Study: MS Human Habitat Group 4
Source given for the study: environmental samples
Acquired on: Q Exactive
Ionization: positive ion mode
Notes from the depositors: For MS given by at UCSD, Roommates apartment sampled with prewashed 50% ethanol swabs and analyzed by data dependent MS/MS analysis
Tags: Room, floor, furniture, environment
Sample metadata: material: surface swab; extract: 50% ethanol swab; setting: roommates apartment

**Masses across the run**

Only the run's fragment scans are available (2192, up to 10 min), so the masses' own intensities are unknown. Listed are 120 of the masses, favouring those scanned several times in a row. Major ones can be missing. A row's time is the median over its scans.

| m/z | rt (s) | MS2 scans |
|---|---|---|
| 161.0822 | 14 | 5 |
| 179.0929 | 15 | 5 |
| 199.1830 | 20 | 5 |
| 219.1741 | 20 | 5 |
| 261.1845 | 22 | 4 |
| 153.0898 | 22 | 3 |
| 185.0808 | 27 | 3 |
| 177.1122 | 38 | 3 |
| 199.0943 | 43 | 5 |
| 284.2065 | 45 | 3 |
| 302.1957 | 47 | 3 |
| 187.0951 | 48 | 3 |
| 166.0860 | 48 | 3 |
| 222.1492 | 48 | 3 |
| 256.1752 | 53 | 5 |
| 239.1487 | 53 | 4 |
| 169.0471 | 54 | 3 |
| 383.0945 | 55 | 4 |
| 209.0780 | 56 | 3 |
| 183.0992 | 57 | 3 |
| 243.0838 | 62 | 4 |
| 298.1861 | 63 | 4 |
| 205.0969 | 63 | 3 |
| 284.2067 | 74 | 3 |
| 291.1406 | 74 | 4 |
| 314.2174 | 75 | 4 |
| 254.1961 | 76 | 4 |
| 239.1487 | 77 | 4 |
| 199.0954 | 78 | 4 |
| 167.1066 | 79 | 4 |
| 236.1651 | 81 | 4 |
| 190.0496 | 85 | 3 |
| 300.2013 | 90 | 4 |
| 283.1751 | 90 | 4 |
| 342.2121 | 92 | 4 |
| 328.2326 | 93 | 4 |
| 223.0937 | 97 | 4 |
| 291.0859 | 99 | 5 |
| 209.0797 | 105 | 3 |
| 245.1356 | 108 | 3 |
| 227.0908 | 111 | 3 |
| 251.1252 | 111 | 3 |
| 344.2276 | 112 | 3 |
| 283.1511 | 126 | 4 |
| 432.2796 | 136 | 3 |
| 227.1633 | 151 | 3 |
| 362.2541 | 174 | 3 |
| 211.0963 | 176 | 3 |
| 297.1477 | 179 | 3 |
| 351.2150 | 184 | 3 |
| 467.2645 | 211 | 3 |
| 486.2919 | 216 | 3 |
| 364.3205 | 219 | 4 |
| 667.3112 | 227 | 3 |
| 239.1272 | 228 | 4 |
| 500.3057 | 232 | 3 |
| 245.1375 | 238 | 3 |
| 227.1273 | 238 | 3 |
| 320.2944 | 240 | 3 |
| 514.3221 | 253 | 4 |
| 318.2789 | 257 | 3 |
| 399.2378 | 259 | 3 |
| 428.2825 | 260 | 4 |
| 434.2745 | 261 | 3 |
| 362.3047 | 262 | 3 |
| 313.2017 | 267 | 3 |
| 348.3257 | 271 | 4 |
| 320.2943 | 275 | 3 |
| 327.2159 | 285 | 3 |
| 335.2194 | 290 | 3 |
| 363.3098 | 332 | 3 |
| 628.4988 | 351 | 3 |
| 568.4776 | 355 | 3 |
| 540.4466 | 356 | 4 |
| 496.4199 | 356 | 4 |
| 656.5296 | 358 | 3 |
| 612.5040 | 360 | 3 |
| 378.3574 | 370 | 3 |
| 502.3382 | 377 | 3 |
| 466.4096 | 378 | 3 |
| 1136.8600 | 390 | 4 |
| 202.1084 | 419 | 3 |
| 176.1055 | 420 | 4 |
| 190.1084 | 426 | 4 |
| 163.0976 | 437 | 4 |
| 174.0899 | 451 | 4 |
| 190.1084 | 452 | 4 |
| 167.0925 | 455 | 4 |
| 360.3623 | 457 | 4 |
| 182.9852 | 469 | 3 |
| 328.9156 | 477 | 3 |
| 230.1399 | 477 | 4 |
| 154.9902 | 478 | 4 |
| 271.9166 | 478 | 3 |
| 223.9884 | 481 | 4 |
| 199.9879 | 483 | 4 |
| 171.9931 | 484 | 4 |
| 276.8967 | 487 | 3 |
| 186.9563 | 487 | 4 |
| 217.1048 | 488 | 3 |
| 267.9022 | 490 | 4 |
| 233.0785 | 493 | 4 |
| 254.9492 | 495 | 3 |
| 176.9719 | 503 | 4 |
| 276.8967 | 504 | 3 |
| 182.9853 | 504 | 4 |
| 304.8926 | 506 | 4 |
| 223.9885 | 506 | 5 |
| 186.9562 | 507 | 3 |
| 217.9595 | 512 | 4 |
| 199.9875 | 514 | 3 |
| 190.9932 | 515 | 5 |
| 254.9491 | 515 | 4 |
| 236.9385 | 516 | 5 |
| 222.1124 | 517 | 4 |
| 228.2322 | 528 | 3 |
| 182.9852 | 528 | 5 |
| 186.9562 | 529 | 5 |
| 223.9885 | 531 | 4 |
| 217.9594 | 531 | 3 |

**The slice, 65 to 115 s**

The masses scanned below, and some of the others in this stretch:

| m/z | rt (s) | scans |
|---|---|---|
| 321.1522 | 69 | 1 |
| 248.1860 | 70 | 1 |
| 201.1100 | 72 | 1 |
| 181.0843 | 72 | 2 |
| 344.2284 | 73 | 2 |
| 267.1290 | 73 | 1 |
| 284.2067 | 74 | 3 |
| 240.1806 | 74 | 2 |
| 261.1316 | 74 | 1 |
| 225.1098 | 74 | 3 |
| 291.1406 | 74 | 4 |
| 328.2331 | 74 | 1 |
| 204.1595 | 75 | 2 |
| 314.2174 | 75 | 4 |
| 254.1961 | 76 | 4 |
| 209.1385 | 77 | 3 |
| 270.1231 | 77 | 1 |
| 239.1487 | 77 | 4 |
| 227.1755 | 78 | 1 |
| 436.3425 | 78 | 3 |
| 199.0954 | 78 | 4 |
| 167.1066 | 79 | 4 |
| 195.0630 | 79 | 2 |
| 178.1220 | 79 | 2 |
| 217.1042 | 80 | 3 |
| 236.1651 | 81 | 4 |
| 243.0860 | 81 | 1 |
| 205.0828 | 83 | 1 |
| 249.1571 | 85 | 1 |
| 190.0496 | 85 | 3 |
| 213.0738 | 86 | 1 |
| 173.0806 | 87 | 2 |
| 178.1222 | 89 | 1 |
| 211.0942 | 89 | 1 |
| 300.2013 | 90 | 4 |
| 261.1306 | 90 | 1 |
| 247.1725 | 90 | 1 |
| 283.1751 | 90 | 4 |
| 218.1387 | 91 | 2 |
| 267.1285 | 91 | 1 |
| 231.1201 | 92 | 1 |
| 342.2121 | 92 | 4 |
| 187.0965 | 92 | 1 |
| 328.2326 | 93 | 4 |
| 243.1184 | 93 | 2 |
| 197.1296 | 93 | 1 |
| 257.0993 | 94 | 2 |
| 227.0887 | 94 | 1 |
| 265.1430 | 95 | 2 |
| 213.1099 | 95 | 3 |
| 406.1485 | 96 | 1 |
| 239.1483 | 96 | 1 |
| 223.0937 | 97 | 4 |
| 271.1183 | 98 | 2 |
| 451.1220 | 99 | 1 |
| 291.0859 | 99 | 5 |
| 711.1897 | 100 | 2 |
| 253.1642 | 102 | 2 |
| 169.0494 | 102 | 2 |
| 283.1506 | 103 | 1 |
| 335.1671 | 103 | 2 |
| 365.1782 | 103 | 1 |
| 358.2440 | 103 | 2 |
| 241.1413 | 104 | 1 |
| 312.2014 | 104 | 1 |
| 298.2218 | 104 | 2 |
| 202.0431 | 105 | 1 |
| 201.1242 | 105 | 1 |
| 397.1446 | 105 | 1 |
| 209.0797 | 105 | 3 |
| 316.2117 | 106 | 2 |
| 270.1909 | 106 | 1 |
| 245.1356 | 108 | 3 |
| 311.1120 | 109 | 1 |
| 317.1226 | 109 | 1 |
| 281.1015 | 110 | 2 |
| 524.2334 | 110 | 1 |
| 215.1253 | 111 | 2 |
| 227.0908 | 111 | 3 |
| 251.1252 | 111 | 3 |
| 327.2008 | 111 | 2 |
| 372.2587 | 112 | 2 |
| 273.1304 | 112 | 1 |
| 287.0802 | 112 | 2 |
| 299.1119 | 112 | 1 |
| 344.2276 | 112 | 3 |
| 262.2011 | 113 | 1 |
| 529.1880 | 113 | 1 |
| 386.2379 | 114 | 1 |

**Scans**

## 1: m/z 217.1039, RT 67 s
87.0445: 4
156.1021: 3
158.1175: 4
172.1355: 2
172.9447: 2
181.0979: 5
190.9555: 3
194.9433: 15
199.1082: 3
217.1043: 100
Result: Likely inorganic or metal-containing ion. A better scan would help confirm this. (p = 0.78)

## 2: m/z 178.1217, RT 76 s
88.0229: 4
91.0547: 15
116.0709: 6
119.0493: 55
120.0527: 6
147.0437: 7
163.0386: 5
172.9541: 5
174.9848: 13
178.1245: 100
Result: Neutral losses: C3H9N to 119.0493. Low-mass fragments fit 91.0547 C7H7+.

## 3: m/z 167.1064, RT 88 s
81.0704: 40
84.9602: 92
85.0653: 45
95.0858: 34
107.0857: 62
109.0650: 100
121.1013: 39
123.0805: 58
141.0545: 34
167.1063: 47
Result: Ion C10H15O2+, likely [M+H]+ of C10H14O2; structure open. (p = 0.90).
Peak formulas, by exact mass: m/z 81.0704 C6H9+ | m/z 85.0653 C5H9O+ | m/z 95.0858 C7H11+ | m/z 107.0857 C8H11+ | m/z 109.0650 C7H9O+ | m/z 121.1013 C9H13+ | m/z 123.0805 C8H11O+ | m/z 167.1063 precursor

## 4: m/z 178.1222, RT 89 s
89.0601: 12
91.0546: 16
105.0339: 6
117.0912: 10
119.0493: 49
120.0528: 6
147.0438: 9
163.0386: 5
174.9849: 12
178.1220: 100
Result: Composition C11H16NO+; not identified further. A better scan would help confirm this. (p = 0.97).
Peak formulas, by exact mass: m/z 91.0546 C7H7+ | m/z 105.0339 C7H5O+ | m/z 119.0493 C8H7O+ | m/z 178.1220 precursor

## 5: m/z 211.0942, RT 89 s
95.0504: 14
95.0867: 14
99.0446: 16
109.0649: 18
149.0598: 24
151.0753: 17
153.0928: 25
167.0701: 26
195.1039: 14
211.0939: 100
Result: Ion formula probably C9H16NaO4+. This spectrum alone may not be enough to confirm it.

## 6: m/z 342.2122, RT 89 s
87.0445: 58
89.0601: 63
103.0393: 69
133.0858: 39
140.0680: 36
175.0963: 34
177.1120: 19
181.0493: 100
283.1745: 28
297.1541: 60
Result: Ion formula probably C14H32NO8+. (p = 0.67).
Peak formulas, by exact mass: m/z 87.0445 C4H7O2+ | m/z 89.0601 C4H9O2+ | m/z 103.0393 C4H7O3+ | m/z 175.0963 C8H15O4+ | m/z 177.1120 C8H17O4+ | m/z 181.0493 C9H9O4+ | m/z 283.1745 C12H27O7+ | m/z 297.1541 C12H25O8+

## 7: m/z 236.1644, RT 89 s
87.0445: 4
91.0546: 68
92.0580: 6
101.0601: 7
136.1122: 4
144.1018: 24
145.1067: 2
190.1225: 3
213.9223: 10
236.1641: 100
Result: Composition C14H22NO2+; not identified further. (p = 0.99).
Chance of each structure for C14H22NO2 [M]+: C[N+](C)(CCCCC(=O)O)Cc1ccccc1 (in silico) (0.17) | other (0.83)
Peak formulas, by exact mass: m/z 87.0445 C4H7O2+ | m/z 91.0546 C7H7+ | m/z 101.0601 C5H9O2+ | m/z 136.1122 C9H14N+ | m/z 144.1018 C7H14NO2+ | m/z 190.1225 C12H16NO+ | m/z 236.1641 precursor

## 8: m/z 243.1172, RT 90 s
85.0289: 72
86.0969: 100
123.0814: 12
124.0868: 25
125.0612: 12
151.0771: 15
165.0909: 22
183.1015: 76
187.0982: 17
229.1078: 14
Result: Low-mass fragments fit 86.0969 C5H12N+, 85.0289 C4H5O2+.

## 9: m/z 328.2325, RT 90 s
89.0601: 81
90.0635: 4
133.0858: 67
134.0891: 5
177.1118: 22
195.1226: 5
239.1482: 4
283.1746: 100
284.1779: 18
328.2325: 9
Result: Tentatively CCOCCOCCOCCOCCOCCOCCO (C14H30O7, [M+NH4]+). (p = 0.62). Likely class: Organooxygen compounds.
Chance of each structure for C14H30O7 [M+NH4]+: CCOCCOCCOCCOCCOCCOCCO (0.62) | other (0.38)
Peak formulas, by exact mass: m/z 89.0601 C4H9O2+ | m/z 177.1118 C8H17O4+ | m/z 195.1226 C8H19O5+ | m/z 283.1746 C12H27O7+ | m/z 328.2325 precursor

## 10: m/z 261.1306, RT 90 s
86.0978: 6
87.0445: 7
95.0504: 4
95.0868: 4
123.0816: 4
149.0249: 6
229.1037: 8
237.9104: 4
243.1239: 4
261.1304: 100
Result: Neutral losses: CH4O to 229.1037.

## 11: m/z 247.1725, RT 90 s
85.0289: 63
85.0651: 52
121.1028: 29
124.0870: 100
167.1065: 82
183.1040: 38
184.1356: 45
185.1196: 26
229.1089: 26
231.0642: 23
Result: Ion formula probably C12H24NO4+. What was isolated is the M+1 isotope of that ion.

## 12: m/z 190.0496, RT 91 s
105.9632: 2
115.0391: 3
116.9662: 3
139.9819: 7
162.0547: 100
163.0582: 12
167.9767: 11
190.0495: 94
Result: Likely Kynurenic acid, O=C(O)c1cc(=O)c2ccccc2[nH]1 (C10H7NO3, [M+H]+). (p = 0.77).
Chance of each structure for C10H7NO3 [M+H]+: Kynurenic acid, O=C(O)c1cc(=O)c2ccccc2[nH]1 (0.77) | other (0.23)
Peak formulas, by exact mass: m/z 162.0547 C9H8NO2+ | m/z 190.0495 precursor

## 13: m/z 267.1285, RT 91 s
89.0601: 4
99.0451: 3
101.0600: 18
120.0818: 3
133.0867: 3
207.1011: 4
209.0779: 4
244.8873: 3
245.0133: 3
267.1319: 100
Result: Low-mass fragments fit 89.0601 C4H9O2+.

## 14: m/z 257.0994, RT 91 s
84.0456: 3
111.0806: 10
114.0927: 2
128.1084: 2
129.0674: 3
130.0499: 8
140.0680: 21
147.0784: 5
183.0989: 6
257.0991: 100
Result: Ion formula probably C10H18NaO6+. Another ion of the same compound would help confirm this.

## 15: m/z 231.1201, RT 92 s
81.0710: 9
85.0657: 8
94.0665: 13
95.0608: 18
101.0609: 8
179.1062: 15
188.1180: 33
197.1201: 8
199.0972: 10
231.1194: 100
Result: Composition C9H20NaO5+; not identified further. Another ion of the same compound would help confirm this.

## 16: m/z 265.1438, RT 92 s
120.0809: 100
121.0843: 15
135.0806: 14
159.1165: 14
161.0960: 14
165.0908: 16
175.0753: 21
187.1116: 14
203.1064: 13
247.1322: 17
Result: Low-mass fragments fit 159.1165 C12H15+, 135.0806 C9H11O+, 120.0809 C8H10N+.

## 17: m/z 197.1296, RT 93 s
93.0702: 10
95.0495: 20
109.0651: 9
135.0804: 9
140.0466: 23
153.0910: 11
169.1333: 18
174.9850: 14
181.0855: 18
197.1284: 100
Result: Ion formula probably C10H17N2O2+. (p = 0.83).
Peak formulas, by exact mass: m/z 93.0702 C7H9+ | m/z 95.0495 C6H7O+ | m/z 109.0651 C7H9O+ | m/z 135.0804 C9H11O+ | m/z 153.0910 C9H13O2+ | m/z 169.1333 C9H17N2O+ | m/z 197.1284 precursor

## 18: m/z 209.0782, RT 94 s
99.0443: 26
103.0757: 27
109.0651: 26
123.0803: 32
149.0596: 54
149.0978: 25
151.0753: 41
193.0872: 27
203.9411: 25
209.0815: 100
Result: Low-mass fragments fit 123.0803 C8H11O+, 109.0651 C7H9O+, 103.0757 C5H11O2+, 99.0443 C5H7O2+.

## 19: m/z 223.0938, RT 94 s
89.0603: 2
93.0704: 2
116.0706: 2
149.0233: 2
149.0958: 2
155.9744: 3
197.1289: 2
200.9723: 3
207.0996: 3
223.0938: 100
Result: Ion C10H16NaO4+, likely [M+Na]+ of C10H16O4; structure open.

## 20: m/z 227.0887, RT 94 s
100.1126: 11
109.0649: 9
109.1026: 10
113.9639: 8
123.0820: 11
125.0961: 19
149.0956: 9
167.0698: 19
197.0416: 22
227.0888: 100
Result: Low-mass fragments fit 125.0961 C8H13O+.

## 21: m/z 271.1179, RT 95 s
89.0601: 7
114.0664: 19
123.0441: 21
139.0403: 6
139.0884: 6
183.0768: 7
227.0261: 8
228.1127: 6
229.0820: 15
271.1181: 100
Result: Neutral losses: HNCO to 228.1127. Low-mass fragments fit 123.0441 C7H7O2+, 114.0664 C4H8N3O+, 89.0601 C4H9O2+.

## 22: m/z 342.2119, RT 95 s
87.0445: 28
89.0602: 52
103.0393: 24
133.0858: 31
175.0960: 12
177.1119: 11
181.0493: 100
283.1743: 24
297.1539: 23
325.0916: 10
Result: Ion formula probably C14H32NO8+. (p = 0.67).
Peak formulas, by exact mass: m/z 87.0445 C4H7O2+ | m/z 89.0602 C4H9O2+ | m/z 103.0393 C4H7O3+ | m/z 175.0960 C8H15O4+ | m/z 177.1119 C8H17O4+ | m/z 181.0493 C9H9O4+ | m/z 283.1743 C12H27O7+ | m/z 297.1539 C12H25O8+

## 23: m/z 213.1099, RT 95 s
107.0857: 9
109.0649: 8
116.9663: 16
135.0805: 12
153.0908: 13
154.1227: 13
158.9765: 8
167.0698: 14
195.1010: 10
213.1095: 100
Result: Ion formula probably C9H18NaO4+. This spectrum alone may not be enough to confirm it.

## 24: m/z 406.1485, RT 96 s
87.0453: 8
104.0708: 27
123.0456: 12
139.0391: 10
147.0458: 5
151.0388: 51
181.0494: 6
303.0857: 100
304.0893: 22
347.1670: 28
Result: Ion C20H24NO8+, likely [M+H]+ of C20H23NO8; structure open. (p = 0.75).
Chance of each structure for C20H23NO8 [M+H]+: O=C(O)CCCNCc1c(O)cc(O)c2c1OC(c1ccc(O)c(O)c1)C(O)C2 (in silico) (0.14) | other (0.86)
Peak formulas, by exact mass: m/z 104.0708 C4H10NO2+ | m/z 139.0391 C7H7O3+ | m/z 151.0388 C8H7O3+ | m/z 181.0494 C9H9O4+ | m/z 303.0857 C16H15O6+

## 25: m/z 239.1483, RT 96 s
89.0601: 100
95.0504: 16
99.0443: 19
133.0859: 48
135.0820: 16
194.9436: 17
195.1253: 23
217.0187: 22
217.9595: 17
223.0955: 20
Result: Tentatively pentaethylene glycol, OCCOCCOCCOCCOCCO or a related isomer (C10H22O6, [M+H]+).

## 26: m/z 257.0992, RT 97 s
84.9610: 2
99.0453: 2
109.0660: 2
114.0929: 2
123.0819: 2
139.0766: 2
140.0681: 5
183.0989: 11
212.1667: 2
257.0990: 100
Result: Ion formula probably C10H18NaO6+. Another ion of the same compound would help confirm this.

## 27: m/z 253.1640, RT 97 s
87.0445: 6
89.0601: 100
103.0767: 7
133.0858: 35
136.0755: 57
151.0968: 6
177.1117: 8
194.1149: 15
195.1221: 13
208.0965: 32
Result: Likely 2,5,8,11,14-Pentaoxahexadecan-16-ol, COCCOCCOCCOCCOCCO (C11H24O6, [M+H]+). A better scan would help confirm this. (p = 0.78).
Chance of each structure for C11H24O6 [M+H]+: 2,5,8,11,14-Pentaoxahexadecan-16-ol, COCCOCCOCCOCCOCCO (0.78) | other (0.22)
Peak formulas, by exact mass: m/z 87.0445 C4H7O2+ | m/z 89.0601 C4H9O2+ | m/z 151.0968 C6H15O4+ | m/z 177.1117 C8H17O4+ | m/z 195.1221 C8H19O5+

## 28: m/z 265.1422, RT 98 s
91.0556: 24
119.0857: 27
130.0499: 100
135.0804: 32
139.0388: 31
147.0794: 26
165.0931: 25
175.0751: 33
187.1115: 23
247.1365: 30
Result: Neutral losses: C6H10O4 to 119.0857. Low-mass fragments fit 139.0388 C7H7O3+, 135.0804 C9H11O+, 119.0857 C9H11+.

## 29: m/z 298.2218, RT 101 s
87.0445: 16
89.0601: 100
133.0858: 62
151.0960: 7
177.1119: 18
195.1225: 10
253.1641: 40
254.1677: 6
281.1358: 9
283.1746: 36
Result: Ion C13H32NO6+, likely [M+NH4]+ of C13H28O6; structure open. (p = 0.74).
Peak formulas, by exact mass: m/z 87.0445 C4H7O2+ | m/z 89.0601 C4H9O2+ | m/z 151.0960 C6H15O4+ | m/z 195.1225 C8H19O5+ | m/z 253.1641 C11H25O6+

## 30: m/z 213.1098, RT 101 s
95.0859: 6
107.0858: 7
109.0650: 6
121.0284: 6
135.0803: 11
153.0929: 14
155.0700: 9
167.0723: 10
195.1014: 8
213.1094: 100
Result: Ion formula probably C9H18NaO4+. This spectrum alone may not be enough to confirm it.

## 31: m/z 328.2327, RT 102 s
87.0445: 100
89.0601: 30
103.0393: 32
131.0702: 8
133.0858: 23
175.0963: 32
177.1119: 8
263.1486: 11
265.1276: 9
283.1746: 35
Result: Ion C14H34NO7+, likely [M+NH4]+ of C14H30O7; structure open. (p = 0.78).
Peak formulas, by exact mass: m/z 87.0445 C4H7O2+ | m/z 89.0601 C4H9O2+ | m/z 103.0393 C4H7O3+ | m/z 131.0702 C6H11O3+ | m/z 175.0963 C8H15O4+ | m/z 177.1119 C8H17O4+ | m/z 283.1746 C12H27O7+

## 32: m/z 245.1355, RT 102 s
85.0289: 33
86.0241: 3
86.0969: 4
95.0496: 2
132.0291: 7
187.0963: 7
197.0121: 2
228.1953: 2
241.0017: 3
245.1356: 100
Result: Not annotated.

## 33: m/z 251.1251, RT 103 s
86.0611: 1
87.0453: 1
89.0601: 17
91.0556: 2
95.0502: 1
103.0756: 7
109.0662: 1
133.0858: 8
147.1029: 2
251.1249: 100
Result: Ion C12H20NaO4+, likely [M+Na]+ of C12H20O4; structure open. (p = 0.81).
Peak formulas, by exact mass: m/z 89.0601 C4H9O2+ | m/z 95.0502 C6H7O+ | m/z 103.0756 C5H11O2+ | m/z 251.1249 precursor

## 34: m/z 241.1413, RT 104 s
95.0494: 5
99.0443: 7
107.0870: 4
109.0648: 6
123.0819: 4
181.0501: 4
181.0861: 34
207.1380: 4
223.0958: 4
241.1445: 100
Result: No annotation.

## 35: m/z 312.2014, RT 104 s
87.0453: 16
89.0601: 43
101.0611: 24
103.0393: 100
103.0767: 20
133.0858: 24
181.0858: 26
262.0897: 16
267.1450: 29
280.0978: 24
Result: Ion C13H30NO7+, likely [M+NH4]+ of C13H26O7; structure open. A better scan would help confirm this. (p = 0.90).
Chance of each structure for C13H26O7 [M+NH4]+: CCOC(=O)CCOCCOCCOCCOCCO (0.39) | other (0.61)
Peak formulas, by exact mass: m/z 89.0601 C4H9O2+ | m/z 103.0393 C4H7O3+ | m/z 181.0858 C10H13O3+ | m/z 267.1450 C11H23O7+

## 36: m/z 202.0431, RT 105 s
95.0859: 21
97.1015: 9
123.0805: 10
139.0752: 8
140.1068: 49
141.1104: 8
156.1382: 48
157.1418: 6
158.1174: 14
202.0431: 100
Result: No confident match or formula.

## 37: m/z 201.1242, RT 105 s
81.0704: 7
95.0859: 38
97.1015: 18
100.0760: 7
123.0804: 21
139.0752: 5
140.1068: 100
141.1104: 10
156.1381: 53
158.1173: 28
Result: Ion formula probably C9H17N2O3+. This spectrum alone may not be enough to confirm it. (p = 0.59).
Peak formulas, by exact mass: m/z 81.0704 C6H9+ | m/z 95.0859 C7H11+ | m/z 97.1015 C7H13+ | m/z 100.0760 C5H10NO+ | m/z 123.0804 C8H11O+ | m/z 139.0752 C8H11O2+ | m/z 140.1068 C8H14NO+ | m/z 158.1173 C8H16NO2+

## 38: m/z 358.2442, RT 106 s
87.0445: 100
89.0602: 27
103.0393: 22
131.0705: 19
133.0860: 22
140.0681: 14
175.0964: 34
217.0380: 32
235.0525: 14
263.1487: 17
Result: Low-mass fragments fit 131.0705 C6H11O3+, 103.0393 C4H7O3+, 89.0602 C4H9O2+, 87.0445 C4H7O2+.

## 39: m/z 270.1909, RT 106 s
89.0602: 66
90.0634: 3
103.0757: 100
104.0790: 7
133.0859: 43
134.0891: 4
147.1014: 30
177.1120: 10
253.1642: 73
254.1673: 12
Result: Elutes with scan 27, and the two masses fit one molecule, C11H24O6, as [M+H]+ there and [M+NH4]+ here. Best structure, with high confidence: 2,5,8,11,14-Pentaoxahexadecan-16-ol, COCCOCCOCCOCCOCCO (C11H24O6, [M+NH4]+). (p = 0.95).
Chance of each structure for C11H24O6 [M+NH4]+: 2,5,8,11,14-Pentaoxahexadecan-16-ol, COCCOCCOCCOCCOCCO (0.95) | other (0.05)
Peak formulas, by exact mass: m/z 89.0602 C4H9O2+ | m/z 103.0757 C5H11O2+ | m/z 147.1014 C7H15O3+ | m/z 177.1120 C8H17O4+ | m/z 253.1642 C11H25O6+

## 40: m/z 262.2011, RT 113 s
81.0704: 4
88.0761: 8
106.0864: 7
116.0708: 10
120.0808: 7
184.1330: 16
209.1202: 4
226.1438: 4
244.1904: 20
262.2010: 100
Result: Composition C13H28NO4+; not identified further. (p = 0.98).
Peak formulas, by exact mass: m/z 81.0704 C6H9+ | m/z 88.0761 C4H10NO+ | m/z 106.0864 C4H12NO2+ | m/z 116.0708 C5H10NO2+ | m/z 120.0808 C8H10N+ | m/z 184.1330 C10H18NO2+ | m/z 244.1904 C13H26NO3+ | m/z 262.2010 precursor

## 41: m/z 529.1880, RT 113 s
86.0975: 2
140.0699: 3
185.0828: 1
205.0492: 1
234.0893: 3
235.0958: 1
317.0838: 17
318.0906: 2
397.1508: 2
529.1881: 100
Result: Ion C22H34NaO13+, likely [M+Na]+ of C22H34O13; structure open. Another ion of the same compound would help confirm this. (p = 0.89).
Peak formulas, by exact mass: m/z 205.0492 C11H9O4+ | m/z 234.0893 C13H14O4+• | m/z 235.0958 C13H15O4+ | m/z 317.0838 C11H18NaO9+ | m/z 397.1508 C19H25O9+ | m/z 529.1881 precursor

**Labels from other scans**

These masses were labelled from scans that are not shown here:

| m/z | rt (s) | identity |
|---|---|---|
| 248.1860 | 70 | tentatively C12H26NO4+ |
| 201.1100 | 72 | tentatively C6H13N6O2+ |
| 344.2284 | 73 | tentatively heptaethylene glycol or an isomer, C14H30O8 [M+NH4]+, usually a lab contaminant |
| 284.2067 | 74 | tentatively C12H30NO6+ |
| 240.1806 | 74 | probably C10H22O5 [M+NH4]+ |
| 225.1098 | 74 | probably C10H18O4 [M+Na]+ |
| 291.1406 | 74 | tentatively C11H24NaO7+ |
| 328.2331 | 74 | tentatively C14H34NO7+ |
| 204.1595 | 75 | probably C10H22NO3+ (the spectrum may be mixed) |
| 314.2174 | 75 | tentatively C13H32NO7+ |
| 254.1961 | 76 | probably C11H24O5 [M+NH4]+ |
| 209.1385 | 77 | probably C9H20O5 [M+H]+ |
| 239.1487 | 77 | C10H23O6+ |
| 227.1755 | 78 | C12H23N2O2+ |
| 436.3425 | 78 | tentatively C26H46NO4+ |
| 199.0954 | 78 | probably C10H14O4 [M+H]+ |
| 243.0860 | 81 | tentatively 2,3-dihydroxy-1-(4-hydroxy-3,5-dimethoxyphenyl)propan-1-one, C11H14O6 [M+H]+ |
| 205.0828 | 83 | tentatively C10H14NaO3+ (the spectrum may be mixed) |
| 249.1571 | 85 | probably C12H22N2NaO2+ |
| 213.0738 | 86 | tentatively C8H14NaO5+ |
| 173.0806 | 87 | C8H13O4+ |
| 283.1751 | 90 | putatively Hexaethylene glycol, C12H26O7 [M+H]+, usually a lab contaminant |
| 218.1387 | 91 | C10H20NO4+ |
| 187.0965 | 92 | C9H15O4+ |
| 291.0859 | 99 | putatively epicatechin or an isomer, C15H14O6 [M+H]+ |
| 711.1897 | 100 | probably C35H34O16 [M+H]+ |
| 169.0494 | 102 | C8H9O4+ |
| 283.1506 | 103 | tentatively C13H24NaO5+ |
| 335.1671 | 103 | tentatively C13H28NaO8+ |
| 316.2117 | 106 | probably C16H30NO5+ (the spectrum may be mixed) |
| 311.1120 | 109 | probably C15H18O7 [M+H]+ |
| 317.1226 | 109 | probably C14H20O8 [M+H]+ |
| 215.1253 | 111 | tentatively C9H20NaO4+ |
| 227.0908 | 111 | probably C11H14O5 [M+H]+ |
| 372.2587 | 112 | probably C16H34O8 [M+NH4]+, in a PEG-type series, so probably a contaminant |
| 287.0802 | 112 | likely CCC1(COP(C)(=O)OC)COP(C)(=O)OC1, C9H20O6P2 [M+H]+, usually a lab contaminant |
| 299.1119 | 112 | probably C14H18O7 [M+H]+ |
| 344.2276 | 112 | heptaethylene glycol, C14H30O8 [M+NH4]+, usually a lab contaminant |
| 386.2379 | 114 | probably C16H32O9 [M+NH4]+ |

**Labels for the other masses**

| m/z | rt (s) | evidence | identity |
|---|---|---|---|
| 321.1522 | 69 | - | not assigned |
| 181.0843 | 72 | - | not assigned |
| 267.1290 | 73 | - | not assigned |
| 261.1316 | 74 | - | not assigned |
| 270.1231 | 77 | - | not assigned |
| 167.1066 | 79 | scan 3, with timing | probably [M+H-2H2O]+ of the molecule that gives 225.1098 (C10H18O4) |
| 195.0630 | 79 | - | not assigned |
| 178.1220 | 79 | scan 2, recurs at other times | not assigned (perhaps background, or a peak's tail) |
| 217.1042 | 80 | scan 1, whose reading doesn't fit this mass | not assigned |
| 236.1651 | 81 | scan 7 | C14H22NO2+ |
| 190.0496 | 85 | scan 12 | likely Kynurenic acid, C10H7NO3 [M+H]+ |
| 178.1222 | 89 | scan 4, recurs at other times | probably C11H16NO+ (perhaps background, or a peak's tail) |
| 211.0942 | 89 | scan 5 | tentatively C9H16NaO4+ |
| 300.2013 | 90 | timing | probably [M+NH4]+ of the molecule that gives 283.1751 (putatively Hexaethylene glycol), usually a lab contaminant |
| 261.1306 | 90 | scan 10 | not assigned |
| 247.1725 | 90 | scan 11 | perhaps an isotope peak of C12H24NO4+ |
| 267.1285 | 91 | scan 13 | not assigned |
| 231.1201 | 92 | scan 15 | probably C9H20NaO5+ |
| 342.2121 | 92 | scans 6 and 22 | tentatively C14H32NO8+ |
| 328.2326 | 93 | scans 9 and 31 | tentatively CCOCCOCCOCCOCCOCCOCCO, C14H30O7 [M+NH4]+, usually a lab contaminant |
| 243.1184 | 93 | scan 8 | not assigned |
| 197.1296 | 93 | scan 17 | tentatively C10H17N2O2+ |
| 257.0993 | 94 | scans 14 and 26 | tentatively C10H18NaO6+ |
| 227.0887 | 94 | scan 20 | not assigned |
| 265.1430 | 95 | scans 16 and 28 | not assigned |
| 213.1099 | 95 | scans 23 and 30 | tentatively C9H18NaO4+ |
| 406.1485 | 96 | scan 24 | probably C20H23NO8 [M+H]+ |
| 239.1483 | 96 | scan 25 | tentatively pentaethylene glycol or an isomer, C10H22O6 [M+H]+, usually a lab contaminant |
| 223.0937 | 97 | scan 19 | probably C10H16O4 [M+Na]+ |
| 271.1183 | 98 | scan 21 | not assigned |
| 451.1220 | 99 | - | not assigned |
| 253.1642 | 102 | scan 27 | likely 2,5,8,11,14-Pentaoxahexadecan-16-ol, C11H24O6 [M+H]+, usually a lab contaminant |
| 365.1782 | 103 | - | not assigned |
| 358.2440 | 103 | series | likely a PEG-type polymer or detergent, in a series with steps of C2H4O |
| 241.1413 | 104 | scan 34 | not assigned |
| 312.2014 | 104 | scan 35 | probably C13H26O7 [M+NH4]+ |
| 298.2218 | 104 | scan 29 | probably C13H28O6 [M+NH4]+ |
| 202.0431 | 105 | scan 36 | not assigned |
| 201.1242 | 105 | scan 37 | tentatively C9H17N2O3+ |
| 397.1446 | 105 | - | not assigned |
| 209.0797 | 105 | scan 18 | not assigned |
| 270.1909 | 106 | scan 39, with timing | probably [M+NH4]+ of the molecule that gives 253.1642 (likely 2,5,8,11,14-Pentaoxahexadecan-16-ol), usually a lab contaminant |
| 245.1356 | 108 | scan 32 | not assigned |
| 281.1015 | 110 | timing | probably [M+H-2H2O]+ of the molecule that gives 317.1226 (C14H20O8) |
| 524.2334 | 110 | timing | probably [M+NH4]+ of the molecule that gives 529.1880 (C22H34O13) |
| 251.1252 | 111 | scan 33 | probably C12H20O4 [M+Na]+ |
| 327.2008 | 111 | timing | probably [M+H]+ of the molecule that gives 344.2276 (heptaethylene glycol), usually a lab contaminant |
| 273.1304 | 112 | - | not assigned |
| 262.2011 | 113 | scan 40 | C13H28NO4+ |
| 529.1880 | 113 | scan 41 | probably C22H34O13 [M+Na]+ |

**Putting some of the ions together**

- At 74 s, 2 masses probably come from one molecule, C10H18O4: 225.1098 [M+Na]+ and 167.1066 [M+H-2H2O]+.
- At 90 s, 2 masses probably come from one molecule, putatively Hexaethylene glycol (C12H26O7), usually a lab contaminant: 283.1751 [M+H]+ and 300.2013 [M+NH4]+.
- At 102 s, 2 masses probably come from one molecule, likely 2,5,8,11,14-Pentaoxahexadecan-16-ol (C11H24O6), usually a lab contaminant: 253.1642 [M+H]+ and 270.1909 [M+NH4]+.
- At 109 s, 2 masses probably come from one molecule, C14H20O8: 317.1226 [M+H]+ and 281.1015 [M+H-2H2O]+.
- At 112 s, 2 masses probably come from one molecule, heptaethylene glycol (C14H30O8), usually a lab contaminant: 344.2276 [M+NH4]+ and 327.2008 [M+H]+.
- At 113 s, 2 masses probably come from one molecule, C22H34O13: 529.1880 [M+Na]+ and 524.2334 [M+NH4]+.